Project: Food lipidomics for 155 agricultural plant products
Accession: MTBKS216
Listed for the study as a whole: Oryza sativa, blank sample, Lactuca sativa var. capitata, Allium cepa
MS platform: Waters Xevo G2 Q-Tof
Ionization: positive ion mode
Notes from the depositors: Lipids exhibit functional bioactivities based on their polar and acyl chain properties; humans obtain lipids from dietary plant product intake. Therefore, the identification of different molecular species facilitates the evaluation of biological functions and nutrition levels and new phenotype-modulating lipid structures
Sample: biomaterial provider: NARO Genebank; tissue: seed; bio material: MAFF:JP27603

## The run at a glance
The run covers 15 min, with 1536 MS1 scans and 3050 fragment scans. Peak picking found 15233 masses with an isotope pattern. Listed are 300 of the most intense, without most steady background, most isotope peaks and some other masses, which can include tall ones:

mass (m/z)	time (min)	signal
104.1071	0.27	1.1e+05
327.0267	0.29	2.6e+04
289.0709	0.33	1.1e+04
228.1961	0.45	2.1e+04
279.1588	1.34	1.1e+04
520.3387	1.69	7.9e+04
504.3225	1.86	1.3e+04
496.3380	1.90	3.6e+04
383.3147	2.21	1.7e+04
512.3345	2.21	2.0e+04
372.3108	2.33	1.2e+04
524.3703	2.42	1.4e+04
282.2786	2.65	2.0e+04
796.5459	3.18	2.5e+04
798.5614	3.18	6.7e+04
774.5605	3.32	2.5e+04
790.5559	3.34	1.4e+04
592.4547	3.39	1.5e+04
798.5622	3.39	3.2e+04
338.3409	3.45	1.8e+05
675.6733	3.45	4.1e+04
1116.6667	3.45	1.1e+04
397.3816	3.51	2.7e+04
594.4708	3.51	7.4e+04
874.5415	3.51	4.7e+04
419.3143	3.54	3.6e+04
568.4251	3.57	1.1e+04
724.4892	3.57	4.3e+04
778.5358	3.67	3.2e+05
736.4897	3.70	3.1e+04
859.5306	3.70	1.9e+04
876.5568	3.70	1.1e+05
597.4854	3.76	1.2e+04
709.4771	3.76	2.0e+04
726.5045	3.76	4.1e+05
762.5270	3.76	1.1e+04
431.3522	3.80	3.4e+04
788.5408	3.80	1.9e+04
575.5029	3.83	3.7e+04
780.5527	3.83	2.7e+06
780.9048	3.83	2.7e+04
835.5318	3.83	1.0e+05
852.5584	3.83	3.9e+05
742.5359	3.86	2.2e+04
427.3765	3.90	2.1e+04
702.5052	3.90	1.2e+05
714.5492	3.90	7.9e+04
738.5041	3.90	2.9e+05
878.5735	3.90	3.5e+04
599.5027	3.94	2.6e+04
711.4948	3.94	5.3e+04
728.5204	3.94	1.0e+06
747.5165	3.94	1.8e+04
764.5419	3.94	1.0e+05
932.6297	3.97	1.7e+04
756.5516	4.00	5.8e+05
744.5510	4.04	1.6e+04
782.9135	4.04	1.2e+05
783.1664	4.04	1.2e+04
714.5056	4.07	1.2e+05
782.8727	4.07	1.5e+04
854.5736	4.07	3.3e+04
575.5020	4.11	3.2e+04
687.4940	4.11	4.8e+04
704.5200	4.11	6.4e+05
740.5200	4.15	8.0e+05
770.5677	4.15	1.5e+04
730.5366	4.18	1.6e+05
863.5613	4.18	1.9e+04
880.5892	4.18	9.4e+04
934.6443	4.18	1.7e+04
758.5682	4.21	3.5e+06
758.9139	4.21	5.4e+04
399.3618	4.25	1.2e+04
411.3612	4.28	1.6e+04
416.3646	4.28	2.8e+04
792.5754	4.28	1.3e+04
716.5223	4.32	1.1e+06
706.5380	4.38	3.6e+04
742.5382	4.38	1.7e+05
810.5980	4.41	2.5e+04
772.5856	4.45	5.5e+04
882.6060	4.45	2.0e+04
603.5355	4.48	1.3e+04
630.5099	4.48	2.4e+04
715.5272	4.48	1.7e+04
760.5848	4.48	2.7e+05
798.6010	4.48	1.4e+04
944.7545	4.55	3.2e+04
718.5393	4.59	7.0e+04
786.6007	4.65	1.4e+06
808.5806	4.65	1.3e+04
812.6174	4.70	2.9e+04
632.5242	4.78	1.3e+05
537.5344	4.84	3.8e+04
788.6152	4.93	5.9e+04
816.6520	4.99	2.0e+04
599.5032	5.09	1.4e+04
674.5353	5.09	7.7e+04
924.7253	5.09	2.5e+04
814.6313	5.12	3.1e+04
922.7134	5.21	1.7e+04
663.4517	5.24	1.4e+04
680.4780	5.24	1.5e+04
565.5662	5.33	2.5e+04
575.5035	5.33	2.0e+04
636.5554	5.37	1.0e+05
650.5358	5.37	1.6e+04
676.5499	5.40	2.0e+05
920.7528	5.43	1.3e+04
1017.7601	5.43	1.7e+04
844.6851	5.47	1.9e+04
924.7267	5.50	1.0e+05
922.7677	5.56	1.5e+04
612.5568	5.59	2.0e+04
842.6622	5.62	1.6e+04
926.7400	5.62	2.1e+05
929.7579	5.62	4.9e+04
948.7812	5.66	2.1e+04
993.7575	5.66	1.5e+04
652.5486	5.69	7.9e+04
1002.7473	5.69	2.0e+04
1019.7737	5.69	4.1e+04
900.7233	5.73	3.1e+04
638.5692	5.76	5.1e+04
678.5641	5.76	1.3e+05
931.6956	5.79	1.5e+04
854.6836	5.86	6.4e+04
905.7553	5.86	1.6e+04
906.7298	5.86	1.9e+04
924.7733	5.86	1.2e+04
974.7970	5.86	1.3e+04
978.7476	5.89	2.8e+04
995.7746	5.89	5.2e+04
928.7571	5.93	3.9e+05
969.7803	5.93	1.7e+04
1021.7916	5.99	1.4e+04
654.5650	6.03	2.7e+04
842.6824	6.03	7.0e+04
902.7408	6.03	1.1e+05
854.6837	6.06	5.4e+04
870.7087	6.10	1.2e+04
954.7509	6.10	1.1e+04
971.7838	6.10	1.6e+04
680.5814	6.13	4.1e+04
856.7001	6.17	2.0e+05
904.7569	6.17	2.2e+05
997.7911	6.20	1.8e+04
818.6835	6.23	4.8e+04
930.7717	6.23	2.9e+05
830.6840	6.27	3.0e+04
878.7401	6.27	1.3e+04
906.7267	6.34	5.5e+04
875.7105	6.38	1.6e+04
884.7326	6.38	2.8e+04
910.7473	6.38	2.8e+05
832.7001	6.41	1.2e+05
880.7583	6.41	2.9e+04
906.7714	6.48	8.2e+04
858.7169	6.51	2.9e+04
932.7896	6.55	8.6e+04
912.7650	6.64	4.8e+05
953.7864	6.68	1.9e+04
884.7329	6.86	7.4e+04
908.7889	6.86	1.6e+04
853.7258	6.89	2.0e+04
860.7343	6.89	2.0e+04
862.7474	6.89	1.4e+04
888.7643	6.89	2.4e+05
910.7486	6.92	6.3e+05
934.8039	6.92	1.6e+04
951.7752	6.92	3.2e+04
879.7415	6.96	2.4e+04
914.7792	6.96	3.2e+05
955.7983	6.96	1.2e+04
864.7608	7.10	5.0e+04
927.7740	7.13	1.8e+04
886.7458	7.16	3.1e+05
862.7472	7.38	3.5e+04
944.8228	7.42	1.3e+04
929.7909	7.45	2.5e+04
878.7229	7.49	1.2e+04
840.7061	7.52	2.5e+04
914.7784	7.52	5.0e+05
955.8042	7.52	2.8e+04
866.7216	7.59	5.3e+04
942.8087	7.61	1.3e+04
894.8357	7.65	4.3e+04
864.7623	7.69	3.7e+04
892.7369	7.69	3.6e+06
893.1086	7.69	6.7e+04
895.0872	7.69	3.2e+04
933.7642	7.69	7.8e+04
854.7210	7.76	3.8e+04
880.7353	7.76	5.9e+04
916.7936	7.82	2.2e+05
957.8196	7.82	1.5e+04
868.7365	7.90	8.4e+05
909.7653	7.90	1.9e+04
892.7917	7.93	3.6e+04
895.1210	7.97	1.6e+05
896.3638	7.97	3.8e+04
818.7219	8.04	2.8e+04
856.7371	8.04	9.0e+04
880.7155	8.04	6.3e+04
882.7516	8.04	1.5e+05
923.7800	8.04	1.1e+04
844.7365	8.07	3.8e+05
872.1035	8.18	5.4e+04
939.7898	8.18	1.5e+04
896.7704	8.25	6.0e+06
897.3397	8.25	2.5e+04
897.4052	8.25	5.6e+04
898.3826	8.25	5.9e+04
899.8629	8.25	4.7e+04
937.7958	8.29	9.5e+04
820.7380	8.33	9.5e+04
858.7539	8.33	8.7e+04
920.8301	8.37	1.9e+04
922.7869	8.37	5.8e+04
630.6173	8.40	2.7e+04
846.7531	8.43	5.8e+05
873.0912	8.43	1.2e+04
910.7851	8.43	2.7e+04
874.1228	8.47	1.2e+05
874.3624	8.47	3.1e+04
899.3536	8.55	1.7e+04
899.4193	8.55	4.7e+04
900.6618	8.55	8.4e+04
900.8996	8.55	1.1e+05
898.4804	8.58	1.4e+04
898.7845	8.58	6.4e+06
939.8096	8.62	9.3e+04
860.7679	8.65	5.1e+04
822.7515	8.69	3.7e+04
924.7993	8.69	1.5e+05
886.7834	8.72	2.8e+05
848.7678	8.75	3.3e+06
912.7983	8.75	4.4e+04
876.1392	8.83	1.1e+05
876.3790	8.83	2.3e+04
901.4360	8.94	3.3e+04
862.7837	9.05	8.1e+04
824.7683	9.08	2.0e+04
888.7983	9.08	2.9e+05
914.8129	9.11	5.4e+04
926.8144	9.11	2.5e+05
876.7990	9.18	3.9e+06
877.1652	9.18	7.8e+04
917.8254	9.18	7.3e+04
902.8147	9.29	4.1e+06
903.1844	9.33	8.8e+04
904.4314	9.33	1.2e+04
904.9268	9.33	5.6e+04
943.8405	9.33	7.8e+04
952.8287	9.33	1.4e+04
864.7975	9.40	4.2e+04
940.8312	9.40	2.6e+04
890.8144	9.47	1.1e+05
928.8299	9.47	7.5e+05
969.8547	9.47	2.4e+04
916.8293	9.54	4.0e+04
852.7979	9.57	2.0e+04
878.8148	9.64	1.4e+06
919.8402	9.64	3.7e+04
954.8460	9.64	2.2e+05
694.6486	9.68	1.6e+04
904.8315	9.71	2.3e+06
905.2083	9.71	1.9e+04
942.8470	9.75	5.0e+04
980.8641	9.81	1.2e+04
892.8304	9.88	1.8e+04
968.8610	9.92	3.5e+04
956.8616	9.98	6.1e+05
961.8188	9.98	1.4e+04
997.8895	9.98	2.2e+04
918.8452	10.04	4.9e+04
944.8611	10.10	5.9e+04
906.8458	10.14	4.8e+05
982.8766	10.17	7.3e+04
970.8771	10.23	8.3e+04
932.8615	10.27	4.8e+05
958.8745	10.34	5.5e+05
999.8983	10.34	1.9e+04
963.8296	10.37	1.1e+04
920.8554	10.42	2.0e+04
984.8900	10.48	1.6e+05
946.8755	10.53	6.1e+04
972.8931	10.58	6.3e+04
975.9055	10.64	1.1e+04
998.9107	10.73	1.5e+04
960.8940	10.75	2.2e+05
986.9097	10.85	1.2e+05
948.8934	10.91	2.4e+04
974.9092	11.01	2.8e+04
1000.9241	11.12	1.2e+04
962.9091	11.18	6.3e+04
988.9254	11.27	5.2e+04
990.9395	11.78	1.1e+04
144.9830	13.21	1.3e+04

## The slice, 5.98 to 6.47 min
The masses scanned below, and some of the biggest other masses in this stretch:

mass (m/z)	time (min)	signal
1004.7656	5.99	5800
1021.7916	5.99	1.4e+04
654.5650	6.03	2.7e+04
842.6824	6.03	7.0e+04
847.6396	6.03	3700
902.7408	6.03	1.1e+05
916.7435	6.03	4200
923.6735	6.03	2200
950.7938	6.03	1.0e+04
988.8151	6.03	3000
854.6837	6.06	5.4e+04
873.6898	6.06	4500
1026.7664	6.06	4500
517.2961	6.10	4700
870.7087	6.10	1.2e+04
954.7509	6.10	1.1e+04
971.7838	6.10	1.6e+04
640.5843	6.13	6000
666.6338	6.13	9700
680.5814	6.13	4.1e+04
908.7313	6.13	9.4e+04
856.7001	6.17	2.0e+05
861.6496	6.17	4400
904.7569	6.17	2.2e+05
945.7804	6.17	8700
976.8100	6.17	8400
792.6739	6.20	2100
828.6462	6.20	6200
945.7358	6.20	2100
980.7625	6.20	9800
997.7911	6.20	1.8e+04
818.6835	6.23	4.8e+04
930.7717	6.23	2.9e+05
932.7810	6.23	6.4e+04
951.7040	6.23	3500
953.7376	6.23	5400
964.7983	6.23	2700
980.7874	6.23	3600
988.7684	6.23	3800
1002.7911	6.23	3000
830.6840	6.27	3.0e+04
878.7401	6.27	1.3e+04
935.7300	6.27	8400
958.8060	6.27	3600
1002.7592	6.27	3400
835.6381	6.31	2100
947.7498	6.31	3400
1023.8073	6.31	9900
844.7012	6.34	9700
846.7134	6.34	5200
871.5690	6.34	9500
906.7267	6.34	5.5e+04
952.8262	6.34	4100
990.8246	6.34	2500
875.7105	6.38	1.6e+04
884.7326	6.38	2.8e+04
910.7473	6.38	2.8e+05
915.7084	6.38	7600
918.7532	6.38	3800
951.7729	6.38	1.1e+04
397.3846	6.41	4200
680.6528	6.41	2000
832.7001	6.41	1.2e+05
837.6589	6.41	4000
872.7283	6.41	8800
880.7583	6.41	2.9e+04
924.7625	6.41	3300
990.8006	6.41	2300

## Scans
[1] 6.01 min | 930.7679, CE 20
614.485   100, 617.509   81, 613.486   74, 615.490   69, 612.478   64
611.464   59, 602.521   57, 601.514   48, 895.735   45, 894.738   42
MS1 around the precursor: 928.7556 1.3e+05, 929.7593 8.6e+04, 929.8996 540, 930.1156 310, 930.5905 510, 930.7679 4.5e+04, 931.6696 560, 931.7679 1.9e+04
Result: Ion formula C57H102NO8+; adduct and structure open. What was isolated is the M+2 isotope of that ion.

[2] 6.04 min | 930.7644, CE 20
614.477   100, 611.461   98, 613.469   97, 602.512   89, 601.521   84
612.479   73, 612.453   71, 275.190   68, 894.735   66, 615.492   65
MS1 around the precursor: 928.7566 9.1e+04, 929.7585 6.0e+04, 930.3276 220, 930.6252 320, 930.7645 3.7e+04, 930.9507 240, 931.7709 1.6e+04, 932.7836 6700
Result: Ion formula C57H102NO8+; adduct and structure open. What was isolated is the M+2 isotope of that ion.

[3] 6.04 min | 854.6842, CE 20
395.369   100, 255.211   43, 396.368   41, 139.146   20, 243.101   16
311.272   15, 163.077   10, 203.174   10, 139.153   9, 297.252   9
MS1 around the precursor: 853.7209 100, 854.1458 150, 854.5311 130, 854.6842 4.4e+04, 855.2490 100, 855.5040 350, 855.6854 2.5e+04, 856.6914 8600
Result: Likely formula C53H88O7 ([M+NH4]+, ion C53H92NO7+). Class: Steroids and steroid derivatives. A better scan would help confirm this.
Peak formulas, by exact mass: 243.101 C15H15O3+; 255.211 C19H27+; 311.272 C23H35+; 395.369 C29H47+
Candidates for C53H88O7 [M+NH4]+, with the chance of each: CCCCCC=CCC=CCCCCCCCC(=O)OCC1OC(OC2CCC3(C)C(=CCC4C3CCC3(C)C(C(C)C=CC(CC)C(C)C)CCC43)C2)C(O)C(O)C1O: 28%; CCCCCCC=CCC=CCCCCCCCC(=O)OCC1OC(OC2CCC3(C)C(=CCC4C3CCC3(C)C(C(C)C=CC(C)C(C)C)CCC43)C2)C(O)C(O)C1O: 8%; none of these: 64%

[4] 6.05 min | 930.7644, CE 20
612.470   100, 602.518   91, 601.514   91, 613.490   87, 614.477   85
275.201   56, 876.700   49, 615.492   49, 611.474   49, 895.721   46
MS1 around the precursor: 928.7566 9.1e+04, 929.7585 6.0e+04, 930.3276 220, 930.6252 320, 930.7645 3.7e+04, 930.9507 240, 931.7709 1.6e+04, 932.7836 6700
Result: Ion formula C57H102NO8+; adduct and structure open. What was isolated is the M+2 isotope of that ion.

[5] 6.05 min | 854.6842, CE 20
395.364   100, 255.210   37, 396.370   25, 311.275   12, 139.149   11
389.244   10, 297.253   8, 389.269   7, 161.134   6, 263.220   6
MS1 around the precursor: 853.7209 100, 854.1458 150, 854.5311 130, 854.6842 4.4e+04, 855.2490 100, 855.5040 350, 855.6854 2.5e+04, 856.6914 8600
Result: Ion formula C53H92NO7+; adduct and structure open. A better scan would help confirm this.

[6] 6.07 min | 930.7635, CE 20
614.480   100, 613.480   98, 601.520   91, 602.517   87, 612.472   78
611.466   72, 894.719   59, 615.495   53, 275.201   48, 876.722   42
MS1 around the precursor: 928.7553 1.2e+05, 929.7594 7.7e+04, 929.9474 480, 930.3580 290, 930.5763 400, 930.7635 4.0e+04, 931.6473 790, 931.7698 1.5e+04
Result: Ion formula C57H102NO8+; adduct and structure open. Class: Glycerolipids. What was isolated is the M+2 isotope of that ion.

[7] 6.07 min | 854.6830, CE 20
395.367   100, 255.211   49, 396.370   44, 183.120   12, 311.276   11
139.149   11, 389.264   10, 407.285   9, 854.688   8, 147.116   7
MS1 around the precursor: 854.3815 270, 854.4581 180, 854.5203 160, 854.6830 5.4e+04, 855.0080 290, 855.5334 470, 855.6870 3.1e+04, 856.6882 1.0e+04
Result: Likely formula C53H88O7 ([M+NH4]+, ion C53H92NO7+). Class: Steroids and steroid derivatives. A better scan would help confirm this.
Peak formulas, by exact mass: 139.149 C10H19+; 147.116 C11H15+; 255.211 C19H27+; 395.367 C29H47+; 854.688 C53H92NO7+ precursor
Candidates for C53H88O7 [M+NH4]+, with the chance of each: CCCCCC=CCC=CCCCCCCCC(=O)OCC1OC(OC2CCC3(C)C(=CCC4C3CCC3(C)C(C(C)C=CC(CC)C(C)C)CCC43)C2)C(O)C(O)C1O: 28%; CCCCCCC=CCC=CCCCCCCCC(=O)OCC1OC(OC2CCC3(C)C(=CCC4C3CCC3(C)C(C(C)C=CC(C)C(C)C)CCC43)C2)C(O)C(O)C1O: 8%; none of these: 64%

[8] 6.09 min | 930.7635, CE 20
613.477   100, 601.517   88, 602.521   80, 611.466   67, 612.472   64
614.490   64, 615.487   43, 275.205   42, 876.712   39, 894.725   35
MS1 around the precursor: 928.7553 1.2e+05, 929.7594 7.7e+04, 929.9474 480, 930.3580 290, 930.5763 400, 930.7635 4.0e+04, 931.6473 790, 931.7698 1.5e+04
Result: Ion formula C57H102NO8+; adduct and structure open. What was isolated is the M+2 isotope of that ion.

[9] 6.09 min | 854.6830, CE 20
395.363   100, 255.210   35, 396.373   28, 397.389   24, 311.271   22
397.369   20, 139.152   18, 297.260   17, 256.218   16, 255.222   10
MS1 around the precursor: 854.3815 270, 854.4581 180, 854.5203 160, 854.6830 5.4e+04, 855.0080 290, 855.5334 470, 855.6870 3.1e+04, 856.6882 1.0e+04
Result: Ion formula C53H92NO7+; adduct and structure open. A better scan would help confirm this.

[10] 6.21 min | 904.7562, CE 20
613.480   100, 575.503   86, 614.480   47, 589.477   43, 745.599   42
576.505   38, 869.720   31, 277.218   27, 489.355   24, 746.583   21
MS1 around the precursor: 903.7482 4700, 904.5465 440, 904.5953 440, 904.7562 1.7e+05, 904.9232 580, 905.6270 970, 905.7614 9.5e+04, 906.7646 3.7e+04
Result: Ion formula C55H102NO8+; adduct and structure open.

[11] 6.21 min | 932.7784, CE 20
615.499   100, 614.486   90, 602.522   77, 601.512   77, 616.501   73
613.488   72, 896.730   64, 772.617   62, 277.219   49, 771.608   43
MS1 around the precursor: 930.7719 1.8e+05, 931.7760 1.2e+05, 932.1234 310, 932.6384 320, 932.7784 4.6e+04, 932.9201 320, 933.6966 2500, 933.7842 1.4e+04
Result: Ion formula probably C57H104NO8+. What was isolated is the M+2 isotope of that ion.

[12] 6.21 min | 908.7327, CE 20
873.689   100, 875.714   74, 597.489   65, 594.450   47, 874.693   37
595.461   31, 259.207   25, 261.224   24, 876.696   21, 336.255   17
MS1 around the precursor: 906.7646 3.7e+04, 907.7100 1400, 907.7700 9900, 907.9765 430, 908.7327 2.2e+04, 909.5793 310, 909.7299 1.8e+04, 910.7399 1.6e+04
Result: Ion formula probably C57H98NO7+.
Peak formulas, by exact mass: 259.207 C18H27O+; 336.255 C20H34NO3+; 594.450 C38H60NO4+; 595.461 C38H61NO4+•; 597.489 C39H65O4+

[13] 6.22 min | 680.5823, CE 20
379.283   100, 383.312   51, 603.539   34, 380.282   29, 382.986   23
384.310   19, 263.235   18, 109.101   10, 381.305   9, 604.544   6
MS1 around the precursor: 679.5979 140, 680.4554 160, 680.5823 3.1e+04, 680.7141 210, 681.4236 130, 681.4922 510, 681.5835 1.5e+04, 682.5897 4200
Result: Ion formula probably C41H78NO6+. A better scan would help confirm this.

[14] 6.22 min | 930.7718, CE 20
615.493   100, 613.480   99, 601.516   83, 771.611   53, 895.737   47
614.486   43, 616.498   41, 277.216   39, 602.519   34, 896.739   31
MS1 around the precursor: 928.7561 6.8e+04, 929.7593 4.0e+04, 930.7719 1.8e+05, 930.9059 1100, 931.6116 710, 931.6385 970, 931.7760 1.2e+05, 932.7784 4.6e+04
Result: Ion formula C57H104NO8+; adduct and structure open. Class: Glycerolipids.
Peak formulas, by exact mass: 277.216 C18H29O2+; 601.516 C39H69O4+; 613.480 C39H65O5+; 771.611 C48H83O7+; 895.737 C57H99O7+ loss of H2O + NH3; 896.739 C56H98NO7+

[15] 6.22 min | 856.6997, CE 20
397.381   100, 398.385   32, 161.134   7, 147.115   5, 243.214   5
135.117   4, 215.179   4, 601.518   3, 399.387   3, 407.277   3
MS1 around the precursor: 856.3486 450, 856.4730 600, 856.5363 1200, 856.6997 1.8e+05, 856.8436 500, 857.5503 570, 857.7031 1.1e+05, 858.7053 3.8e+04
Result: [M+NH4]+ of C53H90O7; a weak lead is CCCCCC=CCC=CCCCCCCCC(=O)OCC1OC(OC2CCC3(C)C(=CCC4C3CCC3(C)C(C(C)CCC(CC)C(C)C)CCC43)C2)C(O)C(O)C1O or something close to it. Class: Steroids and steroid derivatives.
Peak formulas, by exact mass: 135.117 C10H15+; 397.381 C29H49+

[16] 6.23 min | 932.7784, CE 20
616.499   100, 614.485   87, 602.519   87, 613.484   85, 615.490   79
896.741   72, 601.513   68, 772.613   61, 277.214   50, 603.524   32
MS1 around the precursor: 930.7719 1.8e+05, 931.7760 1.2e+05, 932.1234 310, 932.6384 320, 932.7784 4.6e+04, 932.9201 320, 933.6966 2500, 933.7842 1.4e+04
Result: Ion formula C57H104NO8+; adduct and structure open. What was isolated is the M+2 isotope of that ion.

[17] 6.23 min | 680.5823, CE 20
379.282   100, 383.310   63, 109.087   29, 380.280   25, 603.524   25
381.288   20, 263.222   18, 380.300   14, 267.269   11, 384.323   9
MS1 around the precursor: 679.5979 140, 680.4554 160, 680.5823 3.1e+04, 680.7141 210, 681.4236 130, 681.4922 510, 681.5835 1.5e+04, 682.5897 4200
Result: Ion formula probably C41H78NO6+.
Peak formulas, by exact mass: 263.222 C14H31O4+; 267.269 C18H35O+; 379.282 C23H39O4+; 380.280 C22H38NO4+; 380.300 C19H42NO6+; 603.524 C38H69NO4+•

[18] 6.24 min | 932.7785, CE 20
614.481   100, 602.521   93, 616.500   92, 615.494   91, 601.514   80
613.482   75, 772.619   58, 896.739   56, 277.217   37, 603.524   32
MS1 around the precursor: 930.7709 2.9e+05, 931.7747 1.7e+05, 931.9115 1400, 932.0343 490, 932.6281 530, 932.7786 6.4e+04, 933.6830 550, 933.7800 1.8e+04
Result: Ion formula C57H104NO8+; adduct and structure open. What was isolated is the M+2 isotope of that ion.

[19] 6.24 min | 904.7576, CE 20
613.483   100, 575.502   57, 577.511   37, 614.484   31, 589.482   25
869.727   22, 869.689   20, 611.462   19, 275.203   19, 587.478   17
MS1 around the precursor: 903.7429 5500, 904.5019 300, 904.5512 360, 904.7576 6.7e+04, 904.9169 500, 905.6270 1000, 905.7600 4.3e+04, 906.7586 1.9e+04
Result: Ion formula C55H102NO8+; adduct and structure open. A better scan would help confirm this.

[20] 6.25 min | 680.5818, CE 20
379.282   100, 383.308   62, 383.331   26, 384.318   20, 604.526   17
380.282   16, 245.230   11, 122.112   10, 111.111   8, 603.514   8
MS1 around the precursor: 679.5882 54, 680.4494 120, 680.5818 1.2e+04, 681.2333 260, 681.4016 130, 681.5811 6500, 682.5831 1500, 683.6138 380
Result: Ion formula probably C41H78NO6+. A better scan would help confirm this.

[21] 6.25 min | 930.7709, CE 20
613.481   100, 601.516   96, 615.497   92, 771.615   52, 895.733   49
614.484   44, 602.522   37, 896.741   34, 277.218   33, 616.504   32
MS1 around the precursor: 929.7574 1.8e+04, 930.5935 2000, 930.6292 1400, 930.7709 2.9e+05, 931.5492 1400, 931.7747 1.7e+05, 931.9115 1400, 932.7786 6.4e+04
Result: Ion formula probably C57H104NO8+.
Peak formulas, by exact mass: 277.218 C18H29O2+; 601.516 C39H69O4+; 613.481 C39H65O5+; 615.497 C39H67O5+; 616.504 C39H68O5+•; 771.615 C48H83O7+; 896.741 C57H100O7+•

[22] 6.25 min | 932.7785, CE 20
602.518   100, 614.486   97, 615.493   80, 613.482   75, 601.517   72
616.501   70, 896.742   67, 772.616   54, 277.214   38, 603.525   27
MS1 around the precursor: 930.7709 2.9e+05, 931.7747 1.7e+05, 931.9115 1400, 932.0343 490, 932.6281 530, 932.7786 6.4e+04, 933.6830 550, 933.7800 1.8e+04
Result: Ion formula C57H104NO8+; adduct and structure open. What was isolated is the M+2 isotope of that ion.

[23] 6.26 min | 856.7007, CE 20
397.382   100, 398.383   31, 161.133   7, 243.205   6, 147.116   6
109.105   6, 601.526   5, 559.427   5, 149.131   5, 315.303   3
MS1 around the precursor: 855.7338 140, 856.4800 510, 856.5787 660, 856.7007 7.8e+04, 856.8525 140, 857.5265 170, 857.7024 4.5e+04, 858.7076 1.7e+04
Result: [M+NH4]+ of C53H90O7; a weak lead is CCCCCCC=CCC=CCCCCCCC(=O)OCC1OC(OC2CCC3(C)C(=CCC4C3CCC3(C)C(C(C)CCC(CC)C(C)C)CCC43)C2)C(O)C(O)C1O or something close to it. A better scan would help confirm this.
Peak formulas, by exact mass: 147.116 C11H15+; 161.133 C12H17+; 397.382 C29H49+
Candidates for C53H90O7 [M+NH4]+, with the chance of each: CCCCCCC=CCC=CCCCCCCC(=O)OCC1OC(OC2CCC3(C)C(=CCC4C3CCC3(C)C(C(C)CCC(CC)C(C)C)CCC43)C2)C(O)C(O)C1O: 33%; CCCCCCC=CCC=CCCCCCCCC(=O)OCC1OC(OC2CCC3(C)C(=CCC4C3CCC3(C)C(C(C)CCC(C)C(C)C)CCC43)C2)C(O)C(O)C1O: 6%; CCCCCC=CCC=CCCCCCCCC(=O)OC1C(O)C(CO)OC(OC2CCC3(C)C(=CCC4C3CCC3(C)C(C(C)CCC(CC)C(C)C)CCC43)C2)C1O: 4%; none of these: 57%

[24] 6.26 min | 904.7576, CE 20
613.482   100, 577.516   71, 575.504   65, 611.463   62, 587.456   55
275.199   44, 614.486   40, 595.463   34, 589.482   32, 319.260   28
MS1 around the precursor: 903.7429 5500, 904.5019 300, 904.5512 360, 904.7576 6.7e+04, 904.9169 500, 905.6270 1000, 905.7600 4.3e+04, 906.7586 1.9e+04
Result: Ion formula probably C55H102NO8+.
Peak formulas, by exact mass: 275.199 C18H27O2+; 575.504 C37H67O4+; 577.516 C37H69O4+; 587.456 C36H61NO5+•; 589.482 C37H65O5+

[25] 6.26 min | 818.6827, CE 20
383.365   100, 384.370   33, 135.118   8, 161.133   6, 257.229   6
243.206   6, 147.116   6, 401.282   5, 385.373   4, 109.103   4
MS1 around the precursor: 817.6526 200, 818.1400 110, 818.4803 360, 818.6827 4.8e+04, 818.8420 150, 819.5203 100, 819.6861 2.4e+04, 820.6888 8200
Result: [M+NH4]+ of C50H88O7; a weak lead is CCCCCCCCCCCCCCCC(=O)OCC1OC(OC2CCC3(C)C(=CCC4C3CCC3(C)C(C(C)CCC(C)C(C)C)CCC43)C2)C(O)C(O)C1O or something close to it. Class: Steroids and steroid derivatives.
Peak formulas, by exact mass: 147.116 C11H15+; 161.133 C12H17+; 383.365 C28H47+; 401.282 C29H37O+

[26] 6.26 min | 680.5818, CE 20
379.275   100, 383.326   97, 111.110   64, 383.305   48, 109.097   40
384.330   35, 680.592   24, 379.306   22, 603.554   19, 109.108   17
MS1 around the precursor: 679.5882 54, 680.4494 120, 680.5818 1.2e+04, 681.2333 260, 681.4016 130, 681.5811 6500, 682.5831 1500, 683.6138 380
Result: Ion formula probably C41H78NO6+.

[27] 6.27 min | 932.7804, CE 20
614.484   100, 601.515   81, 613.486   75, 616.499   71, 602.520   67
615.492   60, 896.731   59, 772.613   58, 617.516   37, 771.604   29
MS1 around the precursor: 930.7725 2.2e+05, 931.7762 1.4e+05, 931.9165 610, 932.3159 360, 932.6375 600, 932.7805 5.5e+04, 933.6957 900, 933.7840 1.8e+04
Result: Ion formula C57H104NO8+; adduct and structure open. What was isolated is the M+2 isotope of that ion.

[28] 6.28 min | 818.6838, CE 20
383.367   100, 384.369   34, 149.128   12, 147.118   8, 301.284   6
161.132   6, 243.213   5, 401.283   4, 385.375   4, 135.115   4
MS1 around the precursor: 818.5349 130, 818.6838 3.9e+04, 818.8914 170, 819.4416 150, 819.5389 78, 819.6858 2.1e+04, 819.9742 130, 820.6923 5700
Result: [M+NH4]+ of C50H88O7; probably CCCCCCCCCCCCCCCC(=O)OCC1OC(OC2CCC3(C)C(=CCC4C3CCC3(C)C(C(C)CCC(C)C(C)C)CCC43)C2)C(O)C(O)C1O or a near isomer. Class: Steroids and steroid derivatives.
Peak formulas, by exact mass: 147.118 C11H15+; 161.132 C12H17+; 383.367 C28H47+; 401.283 C29H37O+

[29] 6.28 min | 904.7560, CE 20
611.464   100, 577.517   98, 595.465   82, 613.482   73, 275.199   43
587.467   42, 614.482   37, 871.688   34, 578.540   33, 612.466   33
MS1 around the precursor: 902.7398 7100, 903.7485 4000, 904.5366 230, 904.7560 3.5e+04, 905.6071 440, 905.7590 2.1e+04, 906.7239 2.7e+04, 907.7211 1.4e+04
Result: Ion formula C55H102NO8+; adduct and structure open. A better scan would help confirm this.

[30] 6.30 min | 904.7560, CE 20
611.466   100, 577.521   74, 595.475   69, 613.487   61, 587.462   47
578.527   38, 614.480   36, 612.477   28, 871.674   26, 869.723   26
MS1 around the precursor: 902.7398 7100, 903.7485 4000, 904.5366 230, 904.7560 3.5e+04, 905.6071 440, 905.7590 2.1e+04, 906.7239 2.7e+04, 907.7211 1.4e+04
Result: Ion formula C55H102NO8+; adduct and structure open. A better scan would help confirm this.

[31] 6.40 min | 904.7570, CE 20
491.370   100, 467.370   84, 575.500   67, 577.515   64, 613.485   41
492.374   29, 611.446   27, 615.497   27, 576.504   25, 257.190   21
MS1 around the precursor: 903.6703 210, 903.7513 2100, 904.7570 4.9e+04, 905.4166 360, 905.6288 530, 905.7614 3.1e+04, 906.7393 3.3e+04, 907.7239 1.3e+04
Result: Ion formula probably C55H102NO8+.
Peak formulas, by exact mass: 257.190 C18H25O+; 467.370 C35H47+; 491.370 C37H47+; 615.497 C39H67O5+

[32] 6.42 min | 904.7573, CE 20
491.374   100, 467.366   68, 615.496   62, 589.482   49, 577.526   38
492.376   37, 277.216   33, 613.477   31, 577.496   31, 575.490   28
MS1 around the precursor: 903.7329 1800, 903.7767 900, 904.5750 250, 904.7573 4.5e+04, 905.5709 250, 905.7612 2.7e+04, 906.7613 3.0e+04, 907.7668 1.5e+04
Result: Ion formula probably C55H102NO8+.
Peak formulas, by exact mass: 277.216 C18H29O2+; 467.366 C35H47+; 491.374 C30H51O5+; 575.490 C33H67O7+; 589.482 C37H65O5+; 615.496 C39H67O5+

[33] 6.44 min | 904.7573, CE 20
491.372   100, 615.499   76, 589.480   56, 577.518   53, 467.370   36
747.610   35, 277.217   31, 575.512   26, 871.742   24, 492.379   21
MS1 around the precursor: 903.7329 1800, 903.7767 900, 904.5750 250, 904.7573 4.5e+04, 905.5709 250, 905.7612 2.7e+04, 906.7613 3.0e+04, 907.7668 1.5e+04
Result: Ion formula probably C55H102NO8+. A better scan would help confirm this.
Peak formulas, by exact mass: 277.217 C18H29O2+; 491.372 C30H51O5+; 492.379 C30H52O5+•; 577.518 C37H69O4+; 589.480 C37H65O5+; 615.499 C39H67O5+; 747.610 C46H83O7+

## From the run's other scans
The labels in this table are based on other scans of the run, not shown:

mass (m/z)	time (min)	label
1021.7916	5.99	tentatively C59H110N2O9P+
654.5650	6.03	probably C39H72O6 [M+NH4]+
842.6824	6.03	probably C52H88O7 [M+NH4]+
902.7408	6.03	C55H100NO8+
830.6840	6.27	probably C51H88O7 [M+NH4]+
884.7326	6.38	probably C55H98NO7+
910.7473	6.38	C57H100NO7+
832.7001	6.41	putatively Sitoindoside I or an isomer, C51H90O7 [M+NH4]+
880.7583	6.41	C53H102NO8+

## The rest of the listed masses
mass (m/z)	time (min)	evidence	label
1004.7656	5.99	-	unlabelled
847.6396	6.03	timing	probably [M+Na]+ of the molecule that gives 842.6824 (C52H88O7)
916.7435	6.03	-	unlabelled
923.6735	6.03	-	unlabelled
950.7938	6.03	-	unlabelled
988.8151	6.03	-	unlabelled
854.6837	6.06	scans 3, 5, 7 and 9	probably C53H88O7 [M+NH4]+
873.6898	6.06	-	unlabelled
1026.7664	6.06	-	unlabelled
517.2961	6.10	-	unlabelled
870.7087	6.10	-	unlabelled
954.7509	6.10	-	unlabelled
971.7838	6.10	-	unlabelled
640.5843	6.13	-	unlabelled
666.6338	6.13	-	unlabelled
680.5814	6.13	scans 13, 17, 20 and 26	tentatively C41H78NO6+
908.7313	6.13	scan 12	tentatively C57H98NO7+
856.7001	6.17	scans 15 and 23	tentatively CCCCCC=CCC=CCCCCCCCC(=O)OCC1OC(OC2CCC3(C)C(=CCC4C3CCC3(C)C(C(C)CCC(CC)C(C)C)CCC43)C2)C(O)C(O)C1O or an isomer, C53H90O7 [M+NH4]+
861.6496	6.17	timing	probably [M+Na]+ of the molecule that gives 856.7001 (C53H90O7)
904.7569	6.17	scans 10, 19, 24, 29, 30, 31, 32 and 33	probably C55H102NO8+
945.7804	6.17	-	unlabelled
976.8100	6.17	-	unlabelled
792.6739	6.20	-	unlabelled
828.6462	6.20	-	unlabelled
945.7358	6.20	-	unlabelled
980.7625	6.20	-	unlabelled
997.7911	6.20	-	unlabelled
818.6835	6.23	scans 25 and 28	likely CCCCCCCCCCCCCCCC(=O)OCC1OC(OC2CCC3(C)C(=CCC4C3CCC3(C)C(C(C)CCC(C)C(C)C)CCC43)C2)C(O)C(O)C1O or an isomer, C50H88O7 [M+NH4]+
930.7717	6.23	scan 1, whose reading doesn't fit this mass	unlabelled
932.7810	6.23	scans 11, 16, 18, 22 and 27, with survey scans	probably an isotope peak of 930.7717
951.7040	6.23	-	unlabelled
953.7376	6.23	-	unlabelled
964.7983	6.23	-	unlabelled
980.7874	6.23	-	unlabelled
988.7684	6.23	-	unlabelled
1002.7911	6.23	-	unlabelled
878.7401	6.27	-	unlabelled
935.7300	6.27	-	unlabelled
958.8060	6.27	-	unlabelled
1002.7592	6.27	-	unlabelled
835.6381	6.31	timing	probably [M+Na]+ of the molecule that gives 830.6840 (C51H88O7)
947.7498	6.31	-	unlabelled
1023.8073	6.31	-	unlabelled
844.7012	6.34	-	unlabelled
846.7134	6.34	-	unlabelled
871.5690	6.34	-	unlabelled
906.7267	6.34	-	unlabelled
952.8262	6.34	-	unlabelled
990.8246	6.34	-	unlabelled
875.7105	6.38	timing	probably [M+H-H2O]+ of the molecule that gives 910.7473 (C57H96O7)
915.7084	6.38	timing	probably [M+Na]+ of the molecule that gives 910.7473 (C57H96O7)
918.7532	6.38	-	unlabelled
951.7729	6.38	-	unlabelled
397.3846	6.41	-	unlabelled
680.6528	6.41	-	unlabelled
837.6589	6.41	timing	probably [M+Na]+ of the molecule that gives 832.7001 (putatively Sitoindoside I or an isomer)
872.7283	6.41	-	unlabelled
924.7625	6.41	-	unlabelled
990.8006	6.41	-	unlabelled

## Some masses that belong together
- At 6.03 min, 2 masses probably come from one molecule, C52H88O7: 842.6824 [M+NH4]+ and 847.6396 [M+Na]+.
- At 6.17 min, 2 masses probably come from one molecule, tentatively CCCCCC=CCC=CCCCCCCCC(=O)OCC1OC(OC2CCC3(C)C(=CCC4C3CCC3(C)C(C(C)CCC(CC)C(C)C)CCC43)C2)C(O)C(O)C1O or an isomer (C53H90O7): 856.7001 [M+NH4]+ and 861.6496 [M+Na]+.
- At 6.27 min, 2 masses probably come from one molecule, C51H88O7: 830.6840 [M+NH4]+ and 835.6381 [M+Na]+.
- At 6.38 min, 3 masses probably come from one molecule, C57H96O7: 910.7473 [M+NH4]+, 915.7084 [M+Na]+ and 875.7105 [M+H-H2O]+.
- At 6.41 min, 2 masses probably come from one molecule, putatively Sitoindoside I or an isomer (C51H90O7): 832.7001 [M+NH4]+ and 837.6589 [M+Na]+.